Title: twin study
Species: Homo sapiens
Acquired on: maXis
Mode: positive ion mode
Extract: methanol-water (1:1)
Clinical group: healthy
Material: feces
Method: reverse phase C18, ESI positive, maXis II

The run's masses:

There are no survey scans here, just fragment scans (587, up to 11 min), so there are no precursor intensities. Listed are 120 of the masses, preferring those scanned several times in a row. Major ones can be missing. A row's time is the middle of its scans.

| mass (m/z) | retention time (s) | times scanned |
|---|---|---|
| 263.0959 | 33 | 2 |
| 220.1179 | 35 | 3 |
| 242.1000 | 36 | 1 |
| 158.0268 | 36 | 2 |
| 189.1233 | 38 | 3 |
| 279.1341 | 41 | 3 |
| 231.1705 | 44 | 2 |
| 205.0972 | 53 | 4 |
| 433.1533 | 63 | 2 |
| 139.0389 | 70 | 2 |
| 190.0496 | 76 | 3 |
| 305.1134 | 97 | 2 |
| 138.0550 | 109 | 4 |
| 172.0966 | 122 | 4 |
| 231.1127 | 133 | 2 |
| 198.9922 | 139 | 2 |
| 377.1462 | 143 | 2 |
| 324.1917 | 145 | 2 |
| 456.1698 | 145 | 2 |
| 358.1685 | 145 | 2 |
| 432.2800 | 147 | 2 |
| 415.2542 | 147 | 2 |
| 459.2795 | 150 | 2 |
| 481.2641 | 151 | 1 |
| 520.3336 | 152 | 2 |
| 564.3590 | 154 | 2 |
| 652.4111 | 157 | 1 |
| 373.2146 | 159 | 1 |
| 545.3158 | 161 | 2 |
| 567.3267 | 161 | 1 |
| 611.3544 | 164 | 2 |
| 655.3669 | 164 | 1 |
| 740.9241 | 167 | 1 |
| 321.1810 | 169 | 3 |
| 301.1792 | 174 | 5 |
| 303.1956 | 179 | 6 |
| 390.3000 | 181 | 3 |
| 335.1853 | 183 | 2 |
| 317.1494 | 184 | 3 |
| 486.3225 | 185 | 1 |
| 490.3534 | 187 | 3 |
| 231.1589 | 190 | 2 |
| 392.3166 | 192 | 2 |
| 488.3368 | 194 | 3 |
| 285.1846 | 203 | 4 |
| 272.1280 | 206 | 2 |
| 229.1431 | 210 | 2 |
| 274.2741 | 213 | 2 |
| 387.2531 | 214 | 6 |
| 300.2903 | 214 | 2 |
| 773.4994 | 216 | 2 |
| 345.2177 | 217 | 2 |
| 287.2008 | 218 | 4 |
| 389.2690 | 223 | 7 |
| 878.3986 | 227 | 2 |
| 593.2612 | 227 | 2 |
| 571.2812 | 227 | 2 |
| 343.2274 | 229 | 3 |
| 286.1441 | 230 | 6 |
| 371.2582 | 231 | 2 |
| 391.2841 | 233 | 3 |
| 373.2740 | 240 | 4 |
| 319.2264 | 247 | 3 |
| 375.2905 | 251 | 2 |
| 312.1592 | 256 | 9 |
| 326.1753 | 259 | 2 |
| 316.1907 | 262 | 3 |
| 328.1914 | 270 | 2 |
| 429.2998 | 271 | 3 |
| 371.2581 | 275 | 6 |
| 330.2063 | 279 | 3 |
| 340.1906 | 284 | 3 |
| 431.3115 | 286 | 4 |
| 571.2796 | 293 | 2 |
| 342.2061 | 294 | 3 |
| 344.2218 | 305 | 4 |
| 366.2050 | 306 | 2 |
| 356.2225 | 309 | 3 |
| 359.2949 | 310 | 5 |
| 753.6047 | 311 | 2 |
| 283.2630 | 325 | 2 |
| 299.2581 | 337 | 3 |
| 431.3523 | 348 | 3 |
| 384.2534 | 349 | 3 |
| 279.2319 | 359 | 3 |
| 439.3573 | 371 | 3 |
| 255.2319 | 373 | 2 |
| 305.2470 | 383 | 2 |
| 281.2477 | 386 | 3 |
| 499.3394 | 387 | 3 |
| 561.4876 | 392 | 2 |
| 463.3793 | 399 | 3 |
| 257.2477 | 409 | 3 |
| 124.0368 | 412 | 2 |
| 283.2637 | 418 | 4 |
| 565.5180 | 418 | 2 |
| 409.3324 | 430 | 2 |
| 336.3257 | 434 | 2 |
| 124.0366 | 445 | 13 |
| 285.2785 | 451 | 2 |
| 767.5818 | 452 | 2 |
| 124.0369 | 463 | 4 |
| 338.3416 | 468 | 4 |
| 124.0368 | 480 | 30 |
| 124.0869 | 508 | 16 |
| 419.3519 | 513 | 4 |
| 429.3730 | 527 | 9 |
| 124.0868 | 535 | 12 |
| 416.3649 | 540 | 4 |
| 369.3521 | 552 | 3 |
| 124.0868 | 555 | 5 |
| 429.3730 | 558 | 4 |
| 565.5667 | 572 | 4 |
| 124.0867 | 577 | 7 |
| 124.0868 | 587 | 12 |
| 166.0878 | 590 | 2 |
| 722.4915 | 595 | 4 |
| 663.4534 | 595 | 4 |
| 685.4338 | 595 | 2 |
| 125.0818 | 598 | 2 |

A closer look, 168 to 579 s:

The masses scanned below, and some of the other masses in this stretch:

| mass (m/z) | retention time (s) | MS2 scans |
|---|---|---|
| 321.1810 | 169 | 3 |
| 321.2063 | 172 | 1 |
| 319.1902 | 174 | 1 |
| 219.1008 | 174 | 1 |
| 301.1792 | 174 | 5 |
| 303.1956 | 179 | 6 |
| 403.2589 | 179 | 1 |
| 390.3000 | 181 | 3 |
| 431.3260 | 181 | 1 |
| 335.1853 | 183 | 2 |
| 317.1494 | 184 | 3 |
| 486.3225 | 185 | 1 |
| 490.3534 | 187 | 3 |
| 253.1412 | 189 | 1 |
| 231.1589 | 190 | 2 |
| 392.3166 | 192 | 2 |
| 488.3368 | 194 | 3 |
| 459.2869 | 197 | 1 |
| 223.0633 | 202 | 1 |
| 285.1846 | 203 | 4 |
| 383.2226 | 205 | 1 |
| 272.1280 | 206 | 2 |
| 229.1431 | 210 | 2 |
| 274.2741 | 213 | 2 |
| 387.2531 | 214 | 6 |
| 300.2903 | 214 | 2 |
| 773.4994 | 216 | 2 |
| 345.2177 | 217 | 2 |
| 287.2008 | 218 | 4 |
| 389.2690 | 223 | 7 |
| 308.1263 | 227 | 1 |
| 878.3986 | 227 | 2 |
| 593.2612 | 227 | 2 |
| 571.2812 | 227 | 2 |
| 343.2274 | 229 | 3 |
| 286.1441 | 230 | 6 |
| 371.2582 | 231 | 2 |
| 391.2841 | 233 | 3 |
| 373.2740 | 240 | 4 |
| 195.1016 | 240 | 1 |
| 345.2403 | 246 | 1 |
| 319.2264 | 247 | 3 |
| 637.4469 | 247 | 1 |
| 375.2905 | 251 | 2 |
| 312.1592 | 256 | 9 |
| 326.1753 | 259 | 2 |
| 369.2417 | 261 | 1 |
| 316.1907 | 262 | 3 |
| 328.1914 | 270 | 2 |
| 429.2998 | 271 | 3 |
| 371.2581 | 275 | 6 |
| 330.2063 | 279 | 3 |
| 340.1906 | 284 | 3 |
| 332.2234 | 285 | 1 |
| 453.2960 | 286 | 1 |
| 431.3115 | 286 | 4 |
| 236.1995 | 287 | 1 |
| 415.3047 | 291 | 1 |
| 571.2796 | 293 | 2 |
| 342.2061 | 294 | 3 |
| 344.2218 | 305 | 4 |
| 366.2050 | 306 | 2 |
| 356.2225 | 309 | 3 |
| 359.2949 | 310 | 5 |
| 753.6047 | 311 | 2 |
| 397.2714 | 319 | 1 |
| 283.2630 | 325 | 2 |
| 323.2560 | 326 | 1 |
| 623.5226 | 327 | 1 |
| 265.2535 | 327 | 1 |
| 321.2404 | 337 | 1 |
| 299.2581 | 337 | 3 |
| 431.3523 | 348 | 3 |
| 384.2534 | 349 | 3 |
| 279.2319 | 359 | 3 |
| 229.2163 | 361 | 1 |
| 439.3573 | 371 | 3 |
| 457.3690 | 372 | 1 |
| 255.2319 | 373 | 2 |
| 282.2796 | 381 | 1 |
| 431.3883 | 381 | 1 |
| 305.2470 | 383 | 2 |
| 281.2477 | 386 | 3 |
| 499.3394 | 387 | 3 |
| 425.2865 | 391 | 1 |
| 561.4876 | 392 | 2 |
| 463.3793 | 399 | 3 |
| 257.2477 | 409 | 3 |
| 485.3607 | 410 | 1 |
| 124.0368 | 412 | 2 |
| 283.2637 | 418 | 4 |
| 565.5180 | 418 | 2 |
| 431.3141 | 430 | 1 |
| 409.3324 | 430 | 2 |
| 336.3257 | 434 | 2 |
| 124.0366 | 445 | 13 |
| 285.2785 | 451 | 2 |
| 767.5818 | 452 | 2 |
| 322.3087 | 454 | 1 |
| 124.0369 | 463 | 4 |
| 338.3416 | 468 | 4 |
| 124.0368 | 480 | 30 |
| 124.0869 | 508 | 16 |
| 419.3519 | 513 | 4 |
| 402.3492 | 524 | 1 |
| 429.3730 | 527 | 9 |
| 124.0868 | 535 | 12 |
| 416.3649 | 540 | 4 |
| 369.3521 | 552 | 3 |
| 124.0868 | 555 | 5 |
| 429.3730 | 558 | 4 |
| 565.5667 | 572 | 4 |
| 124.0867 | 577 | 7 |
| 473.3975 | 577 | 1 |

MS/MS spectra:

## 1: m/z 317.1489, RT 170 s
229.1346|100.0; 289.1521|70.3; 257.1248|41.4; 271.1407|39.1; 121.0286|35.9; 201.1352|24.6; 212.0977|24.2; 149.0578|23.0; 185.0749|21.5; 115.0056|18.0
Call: The ion is C17H21N2O4+. A better scan would help confirm this.

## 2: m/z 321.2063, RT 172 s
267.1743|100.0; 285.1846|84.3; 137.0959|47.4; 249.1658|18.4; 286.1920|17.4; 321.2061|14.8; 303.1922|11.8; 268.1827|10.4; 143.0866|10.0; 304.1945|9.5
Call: Ion C19H29O4+, likely [M+H]+ of C19H28O4; structure open. Confidence 0.91. Class: Steroids and steroid derivatives.
Possible structures for C19H28O4 [M+H]+ (probability):
CC12CC(O)C3C(C(O)C=C4CC(O)CCC43C)C1CCC2=O 24%
CC12CCC(O)CC1=CC(O)C1C2CCC2(C)C(=O)CC(O)C12 14%
CC12CCC(O)CC1=CC(O)C1C2CCC2(C)C(O)C(=O)CC12 14%
CC12CC(O)C3C(CC=C4CC(O)CCC43C)C1CC(O)C2=O 7%
CC12CC(O)CC1C1CC(O)C3=CC(=O)CCC3(C)C1C(O)C2 4%
none of these 37%
Fragment ions:
321.2061: C19H29O4+ precursor
286.1920: C19H26O2+•
285.1846: C19H25O2+ loss of 2 H2O
268.1827: C19H24O+•
267.1743: C19H23O+ loss of 3 H2O
137.0959: C9H13O+ loss of C10H16O3

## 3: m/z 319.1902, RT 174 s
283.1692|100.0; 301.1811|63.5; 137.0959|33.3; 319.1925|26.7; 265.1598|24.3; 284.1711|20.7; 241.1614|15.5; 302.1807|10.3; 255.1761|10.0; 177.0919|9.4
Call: The ion is C19H27O4+.

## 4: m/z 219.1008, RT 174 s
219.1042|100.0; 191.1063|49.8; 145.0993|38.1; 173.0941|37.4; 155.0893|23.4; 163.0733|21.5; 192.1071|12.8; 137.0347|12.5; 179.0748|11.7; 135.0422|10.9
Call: Neutral losses: CO to 191.1063, CH2O2 to 173.0941, C2H2O3 to 145.0993.

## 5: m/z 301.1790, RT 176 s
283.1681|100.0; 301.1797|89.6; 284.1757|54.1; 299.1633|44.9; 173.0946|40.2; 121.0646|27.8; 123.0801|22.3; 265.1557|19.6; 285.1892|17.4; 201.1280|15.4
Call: The ion is C19H25O3+. Confidence 0.99.
Possible structures for C19H24O3 [M+H]+ (probability):
CC12C=CC(=O)C=C1CCC1C2C(O)CC2(C)C(=O)CCC12 10%
Testolactone, CC12CCC3C(CCC4=CC(=O)C=CC43C)C1CCC(=O)O2 7%
14-Hydroxyandrosta-1,4-diene-3,17-dione, CC12C=CC(=O)C=C1CCC1C2CCC2(C)C(=O)CCC12O 6%
none of these 77%
Fragment ions:
301.1797: C19H25O3+ precursor
284.1757: C19H24O2+•
283.1681: C19H23O2+ loss of H2O
173.0946: C12H13O+ loss of C7H12O2
123.0801: C8H11O+ loss of C11H14O2
121.0646: C8H9O+ loss of C11H16O2

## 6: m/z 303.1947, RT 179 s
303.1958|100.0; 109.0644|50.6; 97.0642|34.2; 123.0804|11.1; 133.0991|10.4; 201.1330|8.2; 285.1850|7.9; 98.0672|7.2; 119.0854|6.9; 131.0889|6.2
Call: The ion is C19H27O3+. Confidence 1.00. Class: Steroids and steroid derivatives.
Possible structures for C19H26O3 [M+H]+ (probability):
16alpha-hydroxyandrost-4-ene-3,17-dione, CC12CCC3C(CCC4=CC(=O)CCC43C)C1CC(O)C2=O 25%
CC12CCC3C(CCC4=CC(=O)CCC43C)C1CC(=O)OC2 10%
CC12CCC(=O)C=C1CCC1C2CCC2(C)C(O)C(=O)CC12 9%
none of these 56%
Fragment ions:
285.1850: C19H25O2+ loss of H2O
123.0804: C8H11O+ loss of C11H16O2
119.0854: C9H11+ loss of C10H16O3
109.0644: C7H9O+ loss of C12H18O2
97.0642: C6H9O+

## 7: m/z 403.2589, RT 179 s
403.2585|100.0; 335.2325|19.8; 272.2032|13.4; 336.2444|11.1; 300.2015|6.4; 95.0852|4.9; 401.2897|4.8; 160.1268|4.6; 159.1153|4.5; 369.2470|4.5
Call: Tentative composition C23H35N2O4+.

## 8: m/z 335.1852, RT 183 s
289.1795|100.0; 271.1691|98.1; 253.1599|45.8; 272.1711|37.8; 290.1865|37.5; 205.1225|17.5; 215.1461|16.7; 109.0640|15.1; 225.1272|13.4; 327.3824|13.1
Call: Ion C19H27O5+, likely [M+H]+ of C19H26O5; structure open. Confidence 0.80.
Fragment ions:
290.1865: C18H26O3+•
289.1795: C18H25O3+ loss of CH2O2
271.1691: C18H23O2+ loss of CH2O2 + H2O
225.1272: C16H17O+
205.1225: C13H17O2+ loss of C6H10O3
109.0640: C7H9O+

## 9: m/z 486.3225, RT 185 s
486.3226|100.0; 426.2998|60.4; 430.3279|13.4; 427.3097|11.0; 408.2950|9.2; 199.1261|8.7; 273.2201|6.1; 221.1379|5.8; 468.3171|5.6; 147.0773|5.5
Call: Tentative composition C29H44NO5+. A better scan would help confirm this. Confidence 0.76.
Fragment ions:
486.3226: C29H44NO5+ precursor
430.3279: C27H44NO3+ loss of C2O2
426.2998: C27H40NO3+ loss of C2H4O2
273.2201: C19H29O+

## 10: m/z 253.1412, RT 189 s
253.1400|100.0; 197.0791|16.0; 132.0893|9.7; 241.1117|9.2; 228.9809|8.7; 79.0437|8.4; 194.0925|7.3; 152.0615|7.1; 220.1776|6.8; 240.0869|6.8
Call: Neutral losses: C4H8 to 197.0791.

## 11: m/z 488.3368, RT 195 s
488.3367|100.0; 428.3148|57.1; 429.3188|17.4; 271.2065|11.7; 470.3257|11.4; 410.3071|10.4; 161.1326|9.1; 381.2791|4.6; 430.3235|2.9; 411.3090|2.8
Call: Ion C29H46NO5+, likely [M+H]+ of C29H45NO5; structure open. Confidence 0.94.
Fragment ions:
488.3367: C29H46NO5+ precursor
470.3257: C29H44NO4+ loss of H2O
428.3148: C27H42NO3+ loss of C2H4O2
381.2791: C26H37O2+ loss of C3H9NO3
161.1326: C12H17+

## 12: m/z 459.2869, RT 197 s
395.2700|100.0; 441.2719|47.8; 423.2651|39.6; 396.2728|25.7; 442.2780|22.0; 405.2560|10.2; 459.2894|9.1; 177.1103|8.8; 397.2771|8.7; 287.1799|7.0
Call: Neutral losses: 2 H2O to 423.2651, 3 H2O to 405.2560, CH2O2 + H2O to 395.2700.

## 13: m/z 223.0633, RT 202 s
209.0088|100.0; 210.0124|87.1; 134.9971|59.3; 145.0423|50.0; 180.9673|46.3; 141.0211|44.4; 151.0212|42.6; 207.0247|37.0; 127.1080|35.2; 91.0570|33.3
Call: Tentative composition C8H15O5S+. May be an in-source fragment. Much of the strong signal is not assigned to this ion.

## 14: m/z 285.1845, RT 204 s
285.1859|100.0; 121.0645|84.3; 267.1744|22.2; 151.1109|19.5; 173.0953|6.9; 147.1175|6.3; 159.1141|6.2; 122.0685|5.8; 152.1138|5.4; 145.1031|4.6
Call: [M+H]+ of C19H24O2, probably Androsta-1,4-Dien-3,17-Dione, CC12C=CC(=O)C=C1CCC1C2CCC2(C)C(=O)CCC12. Confidence 0.73.
Possible structures for C19H24O2 [M+H]+ (probability):
Androsta-1,4-Dien-3,17-Dione, CC12C=CC(=O)C=C1CCC1C2CCC2(C)C(=O)CCC12 73%
CC12CCC3C(CCC4=CC(=O)C=CC43C)C1CC(=O)C2 10%
none of these 17%
Fragment ions:
285.1859: C19H25O2+ precursor
267.1744: C19H23O+ loss of H2O
173.0953: C12H13O+ loss of C7H12O
151.1109: C10H15O+ loss of C9H10O
121.0645: C8H9O+ loss of C11H16O

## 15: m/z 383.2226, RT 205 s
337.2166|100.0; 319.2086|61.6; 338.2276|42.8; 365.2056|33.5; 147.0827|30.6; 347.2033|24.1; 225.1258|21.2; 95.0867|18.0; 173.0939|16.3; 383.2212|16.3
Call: Neutral losses: CH2O2 to 337.2166. Ranked ion formulas (unconfirmed): C21H35O4S+, score 0.08.

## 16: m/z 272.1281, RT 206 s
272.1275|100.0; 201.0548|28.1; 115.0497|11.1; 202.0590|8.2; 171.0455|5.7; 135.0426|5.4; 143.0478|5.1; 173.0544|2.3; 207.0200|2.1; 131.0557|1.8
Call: The ion is C16H18NO3+. A better scan would help confirm this. Confidence 0.97.
Fragment ions:
272.1275: C16H18NO3+ precursor
201.0548: C12H9O3+ loss of C4H9N
143.0478: C10H7O+ loss of C6H11NO2
135.0426: C8H7O2+ loss of C8H11NO

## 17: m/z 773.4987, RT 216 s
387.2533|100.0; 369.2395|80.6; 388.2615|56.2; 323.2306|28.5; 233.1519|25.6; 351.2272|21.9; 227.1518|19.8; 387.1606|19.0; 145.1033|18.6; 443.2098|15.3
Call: Tentative composition C48H69O8+. Confidence 0.75.
Fragment ions:
388.2615: C24H36O4+•
387.2533: C24H35O4+
369.2395: C24H33O3+
233.1519: C15H21O2+

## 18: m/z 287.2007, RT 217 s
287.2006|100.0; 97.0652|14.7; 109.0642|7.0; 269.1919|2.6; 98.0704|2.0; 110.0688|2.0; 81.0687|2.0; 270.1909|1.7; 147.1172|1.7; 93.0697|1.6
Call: Tentatively 4-Androstene-3,17-dione, CC12CCC3C(CCC4=CC(=O)CCC43C)C1CCC2=O or a related isomer (C19H26O2, [M+H]+). Confidence 0.56.
Possible structures for C19H26O2 [M+H]+ (probability):
4-Androstene-3,17-dione, CC12CCC3C(CCC4=CC(=O)CCC43C)C1CCC2=O 26%
CC1C(=O)CCC2C1CC1C2CCC2=CC(=O)CCC21C 9%
CC12CCC(=O)C=C1CCC1C3CCCC(=O)C3CCC12 6%
CC12CCCC1C1CCC3=CC(=O)CCC3(C)C1CC2=O 4%
none of these 55%
Fragment ions:
287.2006: C19H27O2+ precursor
147.1172: C11H15+ loss of C8H12O2
109.0642: C7H9O+ loss of C12H18O
97.0652: C6H9O+ loss of C13H18O
93.0697: C7H9+ loss of C12H18O2
81.0687: C6H9+

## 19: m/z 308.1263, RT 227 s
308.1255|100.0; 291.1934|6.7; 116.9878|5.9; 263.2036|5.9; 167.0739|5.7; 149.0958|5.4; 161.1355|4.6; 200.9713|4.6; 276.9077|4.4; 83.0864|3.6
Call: The ion is C17H19NNaO3+. Another ion of the same compound would help confirm this.

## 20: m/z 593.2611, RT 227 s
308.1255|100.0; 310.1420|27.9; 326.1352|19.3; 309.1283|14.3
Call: The ion is C34H38N2NaO6+. Confidence 0.96.
Fragment ions:
326.1352: C17H21NNaO4+

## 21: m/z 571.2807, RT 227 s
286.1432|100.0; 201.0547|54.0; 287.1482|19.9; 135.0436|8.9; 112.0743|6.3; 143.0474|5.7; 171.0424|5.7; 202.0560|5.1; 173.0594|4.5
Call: The ion is C34H39N2O6+. Confidence 1.00. Class: Benzodioxoles.
Fragment ions:
286.1432: C17H20NO3+
201.0547: C12H9O3+
173.0594: C11H9O2+
171.0424: C11H7O2+
135.0436: C8H7O2+
112.0743: C6H10NO+

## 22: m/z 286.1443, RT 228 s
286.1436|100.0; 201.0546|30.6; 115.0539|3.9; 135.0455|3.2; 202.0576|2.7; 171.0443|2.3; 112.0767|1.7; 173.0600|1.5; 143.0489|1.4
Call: Neutral formula C17H19NO3 ([M+H]+); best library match Piperine, SMILES O=C(C=CC=Cc1ccc2c(c1)OCO2)N1CCCCC1.
Fragment ions:
286.1436: C17H20NO3+ precursor
201.0546: C12H9O3+ (piece *C(=O)C=CC=Cc1ccc2c(c1)OCO2)
173.0600: C11H9O2+ (piece *C=CC=Cc1ccc2c(c1)OCO2)
171.0443: C11H7O2+ loss of C6H13NO
143.0489: C10H7O+ loss of C7H13NO2
115.0539: C9H7+ loss of C8H13NO3

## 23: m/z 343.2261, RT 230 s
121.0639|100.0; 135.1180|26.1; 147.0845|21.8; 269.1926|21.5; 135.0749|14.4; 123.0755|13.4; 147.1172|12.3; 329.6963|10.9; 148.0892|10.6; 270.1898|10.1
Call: Ion C22H31O3+, likely [M+H]+ of C22H30O3; structure open.

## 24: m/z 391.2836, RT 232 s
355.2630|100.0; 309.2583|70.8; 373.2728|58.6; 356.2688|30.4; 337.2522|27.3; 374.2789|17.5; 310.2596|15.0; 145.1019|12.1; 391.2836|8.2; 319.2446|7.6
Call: Level 2: 12-Ketolithocholic acid | C24H38O4 | [M+H]+ | CC(CCC(=O)O)C1CCC2C3CCC4CC(O)CCC4(C)C3CC(=O)C12C.
Fragment ions:
391.2836: C24H39O4+ precursor
373.2728: C24H37O3+ loss of H2O
355.2630: C24H35O2+ loss of 2 H2O
337.2522: C24H33O+ loss of 3 H2O
309.2583: C23H33+

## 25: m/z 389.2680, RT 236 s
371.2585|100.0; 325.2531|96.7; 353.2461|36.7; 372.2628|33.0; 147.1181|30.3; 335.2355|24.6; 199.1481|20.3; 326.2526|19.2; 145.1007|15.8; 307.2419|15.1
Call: The ion is C24H37O4+. Confidence 1.00. Class: Steroids and steroid derivatives.
Fragment ions:
371.2585: C24H35O3+ loss of H2O
353.2461: C24H33O2+ loss of 2 H2O
335.2355: C24H31O+ loss of 3 H2O
325.2531: C23H33O+ loss of CH2O2 + H2O
307.2419: C23H31+
199.1481: C15H19+ loss of C9H18O4
145.1007: C11H13+

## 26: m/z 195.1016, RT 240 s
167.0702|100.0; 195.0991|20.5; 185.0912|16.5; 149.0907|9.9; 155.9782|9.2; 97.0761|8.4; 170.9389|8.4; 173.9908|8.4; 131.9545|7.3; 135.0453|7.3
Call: Tentative composition C11H15O3+. Confidence 0.78.
Fragment ions:
195.0991: C11H15O3+ precursor
167.0702: C9H11O3+ loss of C2H4

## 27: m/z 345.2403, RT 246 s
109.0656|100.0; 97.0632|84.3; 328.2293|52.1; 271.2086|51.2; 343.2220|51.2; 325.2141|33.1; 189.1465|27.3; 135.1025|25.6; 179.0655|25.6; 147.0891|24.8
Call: Unassigned.

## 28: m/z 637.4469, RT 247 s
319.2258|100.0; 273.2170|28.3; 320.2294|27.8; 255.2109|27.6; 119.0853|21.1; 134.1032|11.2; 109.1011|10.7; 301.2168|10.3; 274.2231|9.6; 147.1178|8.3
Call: The ion is C40H61O6+. Confidence 0.98.
Fragment ions:
319.2258: C20H31O3+
301.2168: C20H29O2+
255.2109: C19H27+
119.0853: C9H11+
109.1011: C8H13+

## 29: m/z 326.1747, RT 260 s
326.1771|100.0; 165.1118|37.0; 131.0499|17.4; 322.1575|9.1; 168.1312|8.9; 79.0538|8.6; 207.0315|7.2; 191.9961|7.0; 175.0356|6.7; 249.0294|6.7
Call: Small ions: 79.0538 C6H7+.

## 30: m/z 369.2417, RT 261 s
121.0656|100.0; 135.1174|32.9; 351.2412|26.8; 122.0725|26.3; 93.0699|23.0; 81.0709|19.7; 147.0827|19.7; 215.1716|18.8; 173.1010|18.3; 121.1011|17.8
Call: The ion is C24H33O3+. A better scan would help confirm this.

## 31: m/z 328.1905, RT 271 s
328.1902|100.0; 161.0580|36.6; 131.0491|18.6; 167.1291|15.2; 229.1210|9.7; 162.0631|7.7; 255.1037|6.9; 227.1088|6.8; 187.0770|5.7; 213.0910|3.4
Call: The ion is C20H26NO3+. A better scan would help confirm this.

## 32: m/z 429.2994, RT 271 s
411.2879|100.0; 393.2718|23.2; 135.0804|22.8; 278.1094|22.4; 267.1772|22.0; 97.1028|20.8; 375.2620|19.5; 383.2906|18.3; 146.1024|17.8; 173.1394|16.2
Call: The ion is C27H41O4+. Much of the strong signal is not assigned to this ion.

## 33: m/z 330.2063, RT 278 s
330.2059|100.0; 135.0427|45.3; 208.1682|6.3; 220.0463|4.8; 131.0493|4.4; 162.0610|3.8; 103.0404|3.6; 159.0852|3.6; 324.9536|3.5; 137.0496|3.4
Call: Ion C20H28NO3+, likely [M+H]+ of C20H27NO3; structure open. Confidence 0.82.
Fragment ions:
330.2059: C20H28NO3+ precursor
208.1682: C13H22NO+ loss of C7H6O2
135.0427: C8H7O2+ loss of C12H21NO
131.0493: C9H7O+ loss of C11H21NO2

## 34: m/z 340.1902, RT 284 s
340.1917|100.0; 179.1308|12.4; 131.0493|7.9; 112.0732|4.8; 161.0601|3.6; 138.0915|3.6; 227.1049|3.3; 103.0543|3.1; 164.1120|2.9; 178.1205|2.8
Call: Tentative composition C21H26NO3+. Confidence 0.89.
Fragment ions:
340.1917: C21H26NO3+ precursor
227.1049: C15H15O2+ loss of C6H11NO
179.1308: C11H17NO+•
161.0601: C10H9O2+ loss of C11H17NO
138.0915: C8H12NO+
131.0493: C9H7O+
103.0543: C8H7+

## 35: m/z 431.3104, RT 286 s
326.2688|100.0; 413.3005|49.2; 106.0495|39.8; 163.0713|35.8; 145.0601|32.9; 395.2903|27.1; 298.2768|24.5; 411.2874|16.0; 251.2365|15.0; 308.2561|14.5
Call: Ion C22H43N2O6+, likely [M+H]+ of C22H42N2O6; structure open. Confidence 0.98. Class: Carboxylic acids and derivatives.
Possible structures for C22H42N2O6 [M+H]+ (probability):
N-3-hydroxy-13-methyl-hexadecanoyl glycyl-serine, CC(C)CCCCCCCCCCCC(O)CC(=O)NCC(=O)NC(CO)C(=O)O 46%
CCCCCCCCCCCCCCC(O)CC(=O)NCC(=O)NC(CO)C(=O)O (in silico) 4%
none of these 50%
Fragment ions:
413.3005: C22H41N2O5+ loss of H2O
395.2903: C22H39N2O4+ loss of 2 H2O
326.2688: C19H36NO3+ loss of C3H7NO3
308.2561: C19H34NO2+ loss of C3H9NO4
251.2365: C17H31O+ loss of C5H12N2O5
163.0713: C5H11N2O4+
145.0601: C5H9N2O3+
106.0495: C3H8NO3+

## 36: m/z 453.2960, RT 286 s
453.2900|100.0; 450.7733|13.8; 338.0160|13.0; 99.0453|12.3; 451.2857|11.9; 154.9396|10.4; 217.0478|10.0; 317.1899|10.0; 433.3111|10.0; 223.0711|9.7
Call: Appears at about the same time as scan 35, and the two masses fit one molecule, C22H42N2O6, as [M+H]+ there and [M+Na]+ here. So this ion is probably C22H42N2NaO6+.

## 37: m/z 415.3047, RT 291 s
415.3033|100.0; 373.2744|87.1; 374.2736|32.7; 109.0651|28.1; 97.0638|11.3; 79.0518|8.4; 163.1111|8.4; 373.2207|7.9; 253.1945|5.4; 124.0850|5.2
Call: Small ions: 109.0651 C7H9O+.

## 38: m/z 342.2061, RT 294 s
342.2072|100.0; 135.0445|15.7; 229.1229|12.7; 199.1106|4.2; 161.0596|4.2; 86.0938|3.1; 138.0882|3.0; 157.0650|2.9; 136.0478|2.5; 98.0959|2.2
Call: The ion is C21H28NO3+. Confidence 1.00. Class: Benzodioxoles.
Fragment ions:
342.2072: C21H28NO3+ precursor
229.1229: C15H17O2+ loss of C6H11NO
199.1106: C14H15O+ loss of C7H13NO2
161.0596: C10H9O2+ loss of C11H19NO
157.0650: C11H9O+ loss of C10H19NO2
135.0445: C8H7O2+
98.0959: C6H12N+

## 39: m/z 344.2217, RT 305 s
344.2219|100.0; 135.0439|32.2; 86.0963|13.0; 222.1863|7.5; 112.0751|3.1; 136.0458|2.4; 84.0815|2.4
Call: Neutral formula C21H29NO3 ([M+H]+); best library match Piperolein B, SMILES O=C(CCCCCCC=Cc1ccc2c(c1)OCO2)N1CCCCC1. Regioisomers cannot be ruled out by MS2.
Fragment ions:
344.2219: C21H30NO3+ precursor
135.0439: C8H7O2+
112.0751: C6H10NO+ (piece *C(=O)N1CCCCC1)
86.0963: C5H12N+ (piece *N1CCCCC1)
84.0815: C5H10N+ tetrahydropyridinium (piperidine type)

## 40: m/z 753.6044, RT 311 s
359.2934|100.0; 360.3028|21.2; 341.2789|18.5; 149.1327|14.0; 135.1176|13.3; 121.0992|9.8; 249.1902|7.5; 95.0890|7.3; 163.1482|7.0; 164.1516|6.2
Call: The ion is C48H81O6+. Confidence 1.00. Class: Steroids and steroid derivatives.
Fragment ions:
360.3028: C24H40O2+•
359.2934: C24H39O2+
163.1482: C12H19+
149.1327: C11H17+

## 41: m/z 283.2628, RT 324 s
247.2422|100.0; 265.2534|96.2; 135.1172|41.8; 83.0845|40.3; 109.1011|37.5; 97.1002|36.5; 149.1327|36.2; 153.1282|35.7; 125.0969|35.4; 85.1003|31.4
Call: Ion C18H35O2+, likely [M+H]+ of C18H34O2; structure open. Confidence 0.94.
Fragment ions:
247.2422: C18H31+ loss of 2 H2O
149.1327: C11H17+
135.1172: C10H15+
109.1011: C8H13+ loss of C10H22O2
97.1002: C7H13+ loss of C11H22O2
85.1003: C6H13+ loss of C12H22O2
83.0845: C6H11+

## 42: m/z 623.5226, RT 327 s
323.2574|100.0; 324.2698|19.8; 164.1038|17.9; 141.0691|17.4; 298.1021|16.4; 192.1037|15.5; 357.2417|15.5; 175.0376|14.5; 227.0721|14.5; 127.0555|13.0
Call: The ion is C36H72NaO6+. A better scan would help confirm this.

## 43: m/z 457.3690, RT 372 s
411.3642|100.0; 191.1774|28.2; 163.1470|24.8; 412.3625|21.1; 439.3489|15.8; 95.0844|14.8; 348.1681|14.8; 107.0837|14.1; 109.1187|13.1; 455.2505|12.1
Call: The ion is C30H49O3+.

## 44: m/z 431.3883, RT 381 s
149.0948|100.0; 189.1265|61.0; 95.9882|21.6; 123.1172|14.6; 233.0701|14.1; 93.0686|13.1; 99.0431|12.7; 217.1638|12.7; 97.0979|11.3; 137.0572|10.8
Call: Tentative composition C29H51O2+. Confidence 0.75.
Fragment ions:
189.1265: C13H17O+
149.0948: C10H13O+
123.1172: C9H15+
99.0431: C5H7O2+
93.0686: C7H9+

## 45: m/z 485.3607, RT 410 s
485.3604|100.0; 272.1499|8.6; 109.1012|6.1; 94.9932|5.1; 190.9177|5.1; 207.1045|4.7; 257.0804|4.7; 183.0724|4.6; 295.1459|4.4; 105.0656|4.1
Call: Tentative composition C29H50NaO4+. A better scan would help confirm this.

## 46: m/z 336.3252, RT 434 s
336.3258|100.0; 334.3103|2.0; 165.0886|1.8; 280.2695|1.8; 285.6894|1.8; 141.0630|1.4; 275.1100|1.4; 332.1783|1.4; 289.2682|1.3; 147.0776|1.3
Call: Tentative composition C22H42NO+. A better scan would help confirm this.

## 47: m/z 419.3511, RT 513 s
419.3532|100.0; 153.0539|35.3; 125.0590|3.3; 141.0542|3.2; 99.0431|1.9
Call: Tentative composition C27H47O3+. A better scan would help confirm this. Confidence 0.78.
Fragment ions:
419.3532: C27H47O3+ precursor
153.0539: C8H9O3+
141.0542: C7H9O3+
125.0590: C7H9O2+
99.0431: C5H7O2+

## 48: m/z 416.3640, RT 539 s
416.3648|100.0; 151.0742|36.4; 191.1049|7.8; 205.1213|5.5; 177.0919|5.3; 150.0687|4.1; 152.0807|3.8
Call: Small ions: 152.0807 C7H10N3O+. Ranked ion formulas (unconfirmed): C26H46N3O+, score 0.09.

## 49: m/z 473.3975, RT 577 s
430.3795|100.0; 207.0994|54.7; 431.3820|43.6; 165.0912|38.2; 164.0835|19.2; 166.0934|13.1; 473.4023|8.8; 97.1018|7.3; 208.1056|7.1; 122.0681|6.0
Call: Small ions: 165.0912 C10H13O2+, 97.1018 C7H13+.

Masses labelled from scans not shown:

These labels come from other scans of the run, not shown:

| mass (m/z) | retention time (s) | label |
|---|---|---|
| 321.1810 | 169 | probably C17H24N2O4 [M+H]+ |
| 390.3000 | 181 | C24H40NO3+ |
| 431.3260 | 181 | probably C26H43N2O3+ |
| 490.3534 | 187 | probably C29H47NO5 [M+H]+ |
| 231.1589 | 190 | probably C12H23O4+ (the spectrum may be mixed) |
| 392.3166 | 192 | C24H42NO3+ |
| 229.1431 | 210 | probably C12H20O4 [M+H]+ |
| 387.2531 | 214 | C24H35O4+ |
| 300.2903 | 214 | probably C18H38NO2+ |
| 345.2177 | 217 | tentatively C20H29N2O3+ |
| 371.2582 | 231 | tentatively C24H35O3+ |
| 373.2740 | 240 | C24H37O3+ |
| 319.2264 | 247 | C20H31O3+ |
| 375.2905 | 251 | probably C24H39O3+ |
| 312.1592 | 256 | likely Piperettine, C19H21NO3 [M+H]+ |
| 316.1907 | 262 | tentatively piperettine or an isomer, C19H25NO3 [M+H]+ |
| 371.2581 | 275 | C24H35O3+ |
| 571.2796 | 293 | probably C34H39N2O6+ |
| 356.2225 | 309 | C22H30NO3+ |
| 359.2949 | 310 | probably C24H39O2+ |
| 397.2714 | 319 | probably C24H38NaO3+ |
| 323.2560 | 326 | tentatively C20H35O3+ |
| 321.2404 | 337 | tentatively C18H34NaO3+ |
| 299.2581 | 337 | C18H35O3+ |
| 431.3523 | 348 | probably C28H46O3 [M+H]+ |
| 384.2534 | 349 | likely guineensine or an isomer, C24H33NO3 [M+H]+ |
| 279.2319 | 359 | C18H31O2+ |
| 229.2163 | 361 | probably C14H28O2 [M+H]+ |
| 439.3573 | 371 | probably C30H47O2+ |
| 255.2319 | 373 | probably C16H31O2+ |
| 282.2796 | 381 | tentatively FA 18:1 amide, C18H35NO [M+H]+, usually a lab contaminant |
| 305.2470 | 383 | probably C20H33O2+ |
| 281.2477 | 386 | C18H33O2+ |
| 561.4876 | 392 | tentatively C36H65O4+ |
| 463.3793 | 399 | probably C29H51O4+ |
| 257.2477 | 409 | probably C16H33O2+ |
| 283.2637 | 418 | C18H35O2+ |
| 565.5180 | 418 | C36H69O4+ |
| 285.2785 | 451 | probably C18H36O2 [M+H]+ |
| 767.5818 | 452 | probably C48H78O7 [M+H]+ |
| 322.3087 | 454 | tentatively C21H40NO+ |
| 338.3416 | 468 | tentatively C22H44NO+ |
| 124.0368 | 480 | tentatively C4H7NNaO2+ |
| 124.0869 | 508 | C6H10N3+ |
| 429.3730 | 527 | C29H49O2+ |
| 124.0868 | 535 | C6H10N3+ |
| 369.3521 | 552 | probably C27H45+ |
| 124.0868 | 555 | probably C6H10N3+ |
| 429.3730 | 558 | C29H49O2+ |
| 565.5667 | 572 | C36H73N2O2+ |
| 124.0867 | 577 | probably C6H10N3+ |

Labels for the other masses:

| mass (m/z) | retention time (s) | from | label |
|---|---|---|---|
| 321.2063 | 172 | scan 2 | probably C19H28O4 [M+H]+ |
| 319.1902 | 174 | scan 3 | probably C19H27O4+ |
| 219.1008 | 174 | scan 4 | unknown |
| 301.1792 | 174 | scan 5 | C19H25O3+ |
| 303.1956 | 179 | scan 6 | C19H27O3+ |
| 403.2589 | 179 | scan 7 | tentatively C23H35N2O4+ |
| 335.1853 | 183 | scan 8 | probably C19H26O5 [M+H]+ |
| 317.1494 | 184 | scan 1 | probably C17H21N2O4+ |
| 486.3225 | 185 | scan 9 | tentatively C29H44NO5+ |
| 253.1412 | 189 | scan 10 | unknown |
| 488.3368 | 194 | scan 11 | probably C29H45NO5 [M+H]+ |
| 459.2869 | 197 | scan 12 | unknown |
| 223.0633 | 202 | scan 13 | tentatively C8H15O5S+ (the spectrum may be mixed) |
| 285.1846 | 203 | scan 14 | likely Androsta-1,4-Dien-3,17-Dione, C19H24O2 [M+H]+ |
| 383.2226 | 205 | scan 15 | unknown |
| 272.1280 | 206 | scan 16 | probably C16H18NO3+ |
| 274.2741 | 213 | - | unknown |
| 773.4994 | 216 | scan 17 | tentatively C48H69O8+ |
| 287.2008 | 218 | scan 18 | tentatively 4-Androstene-3,17-dione or an isomer, C19H26O2 [M+H]+ |
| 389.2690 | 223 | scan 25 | C24H37O4+ |
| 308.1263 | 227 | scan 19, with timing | probably [M+Na]+ of the molecule that gives 286.1441 (putatively Piperine) |
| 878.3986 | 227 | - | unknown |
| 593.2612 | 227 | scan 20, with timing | probably [2M+Na]+ of the molecule that gives 286.1441 (putatively Piperine) |
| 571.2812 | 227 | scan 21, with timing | probably [2M+H]+ of the molecule that gives 286.1441 (putatively Piperine) |
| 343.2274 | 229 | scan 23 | probably C22H30O3 [M+H]+ |
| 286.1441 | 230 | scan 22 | putatively Piperine, C17H19NO3 [M+H]+ |
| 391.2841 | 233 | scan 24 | putatively 12-Ketolithocholic acid, C24H38O4 [M+H]+ |
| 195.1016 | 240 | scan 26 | tentatively C11H15O3+ |
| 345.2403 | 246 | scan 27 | unknown |
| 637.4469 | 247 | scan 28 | C40H61O6+ |
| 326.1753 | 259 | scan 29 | unknown |
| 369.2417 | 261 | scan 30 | probably C24H33O3+ |
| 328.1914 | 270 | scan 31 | probably C20H26NO3+ |
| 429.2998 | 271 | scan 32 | probably C27H41O4+ (the spectrum may be mixed) |
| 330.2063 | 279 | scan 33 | probably C20H27NO3 [M+H]+ |
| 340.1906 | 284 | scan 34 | tentatively C21H26NO3+ |
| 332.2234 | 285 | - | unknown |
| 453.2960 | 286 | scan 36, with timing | probably [M+Na]+ of the molecule that gives 431.3115 (C22H42N2O6) |
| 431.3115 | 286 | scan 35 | probably C22H42N2O6 [M+H]+ |
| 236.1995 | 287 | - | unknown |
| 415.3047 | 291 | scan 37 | unknown |
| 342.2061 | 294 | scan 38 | C21H28NO3+ |
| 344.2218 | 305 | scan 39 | putatively Piperolein B, C21H29NO3 [M+H]+ |
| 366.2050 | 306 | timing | probably [M+Na]+ of the molecule that gives 344.2218 (putatively Piperolein B) |
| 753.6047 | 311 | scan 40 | C48H81O6+ |
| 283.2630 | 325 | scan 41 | probably C18H34O2 [M+H]+ |
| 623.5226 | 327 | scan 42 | probably C36H72NaO6+ |
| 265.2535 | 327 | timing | probably [M+H-H2O]+ of the molecule that gives 283.2630 (C18H34O2) |
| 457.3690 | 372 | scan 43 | probably C30H49O3+ |
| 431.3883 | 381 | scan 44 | tentatively C29H51O2+ |
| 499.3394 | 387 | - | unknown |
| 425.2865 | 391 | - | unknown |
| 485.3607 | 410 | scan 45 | tentatively C29H50NaO4+ |
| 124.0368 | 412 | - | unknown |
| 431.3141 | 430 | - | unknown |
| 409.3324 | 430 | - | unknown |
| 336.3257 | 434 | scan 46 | tentatively C22H42NO+ |
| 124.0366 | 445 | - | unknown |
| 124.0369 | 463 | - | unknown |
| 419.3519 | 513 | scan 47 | tentatively C27H47O3+ |
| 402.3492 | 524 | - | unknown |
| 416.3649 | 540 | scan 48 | unknown |
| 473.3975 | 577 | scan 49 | unknown |

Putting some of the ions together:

- At 230 s, 4 masses probably come from one molecule, putatively Piperine (C17H19NO3): 286.1441 [M+H]+, 308.1263 [M+Na]+, 571.2812 [2M+H]+ and 593.2612 [2M+Na]+.
- At 286 s, 2 masses probably come from one molecule, C22H42N2O6: 431.3115 [M+H]+ and 453.2960 [M+Na]+.
- At 305 s, 2 masses probably come from one molecule, putatively Piperolein B (C21H29NO3): 344.2218 [M+H]+ and 366.2050 [M+Na]+.
- At 325 s, 2 masses probably come from one molecule, C18H34O2: 283.2630 [M+H]+ and 265.2535 [M+H-H2O]+.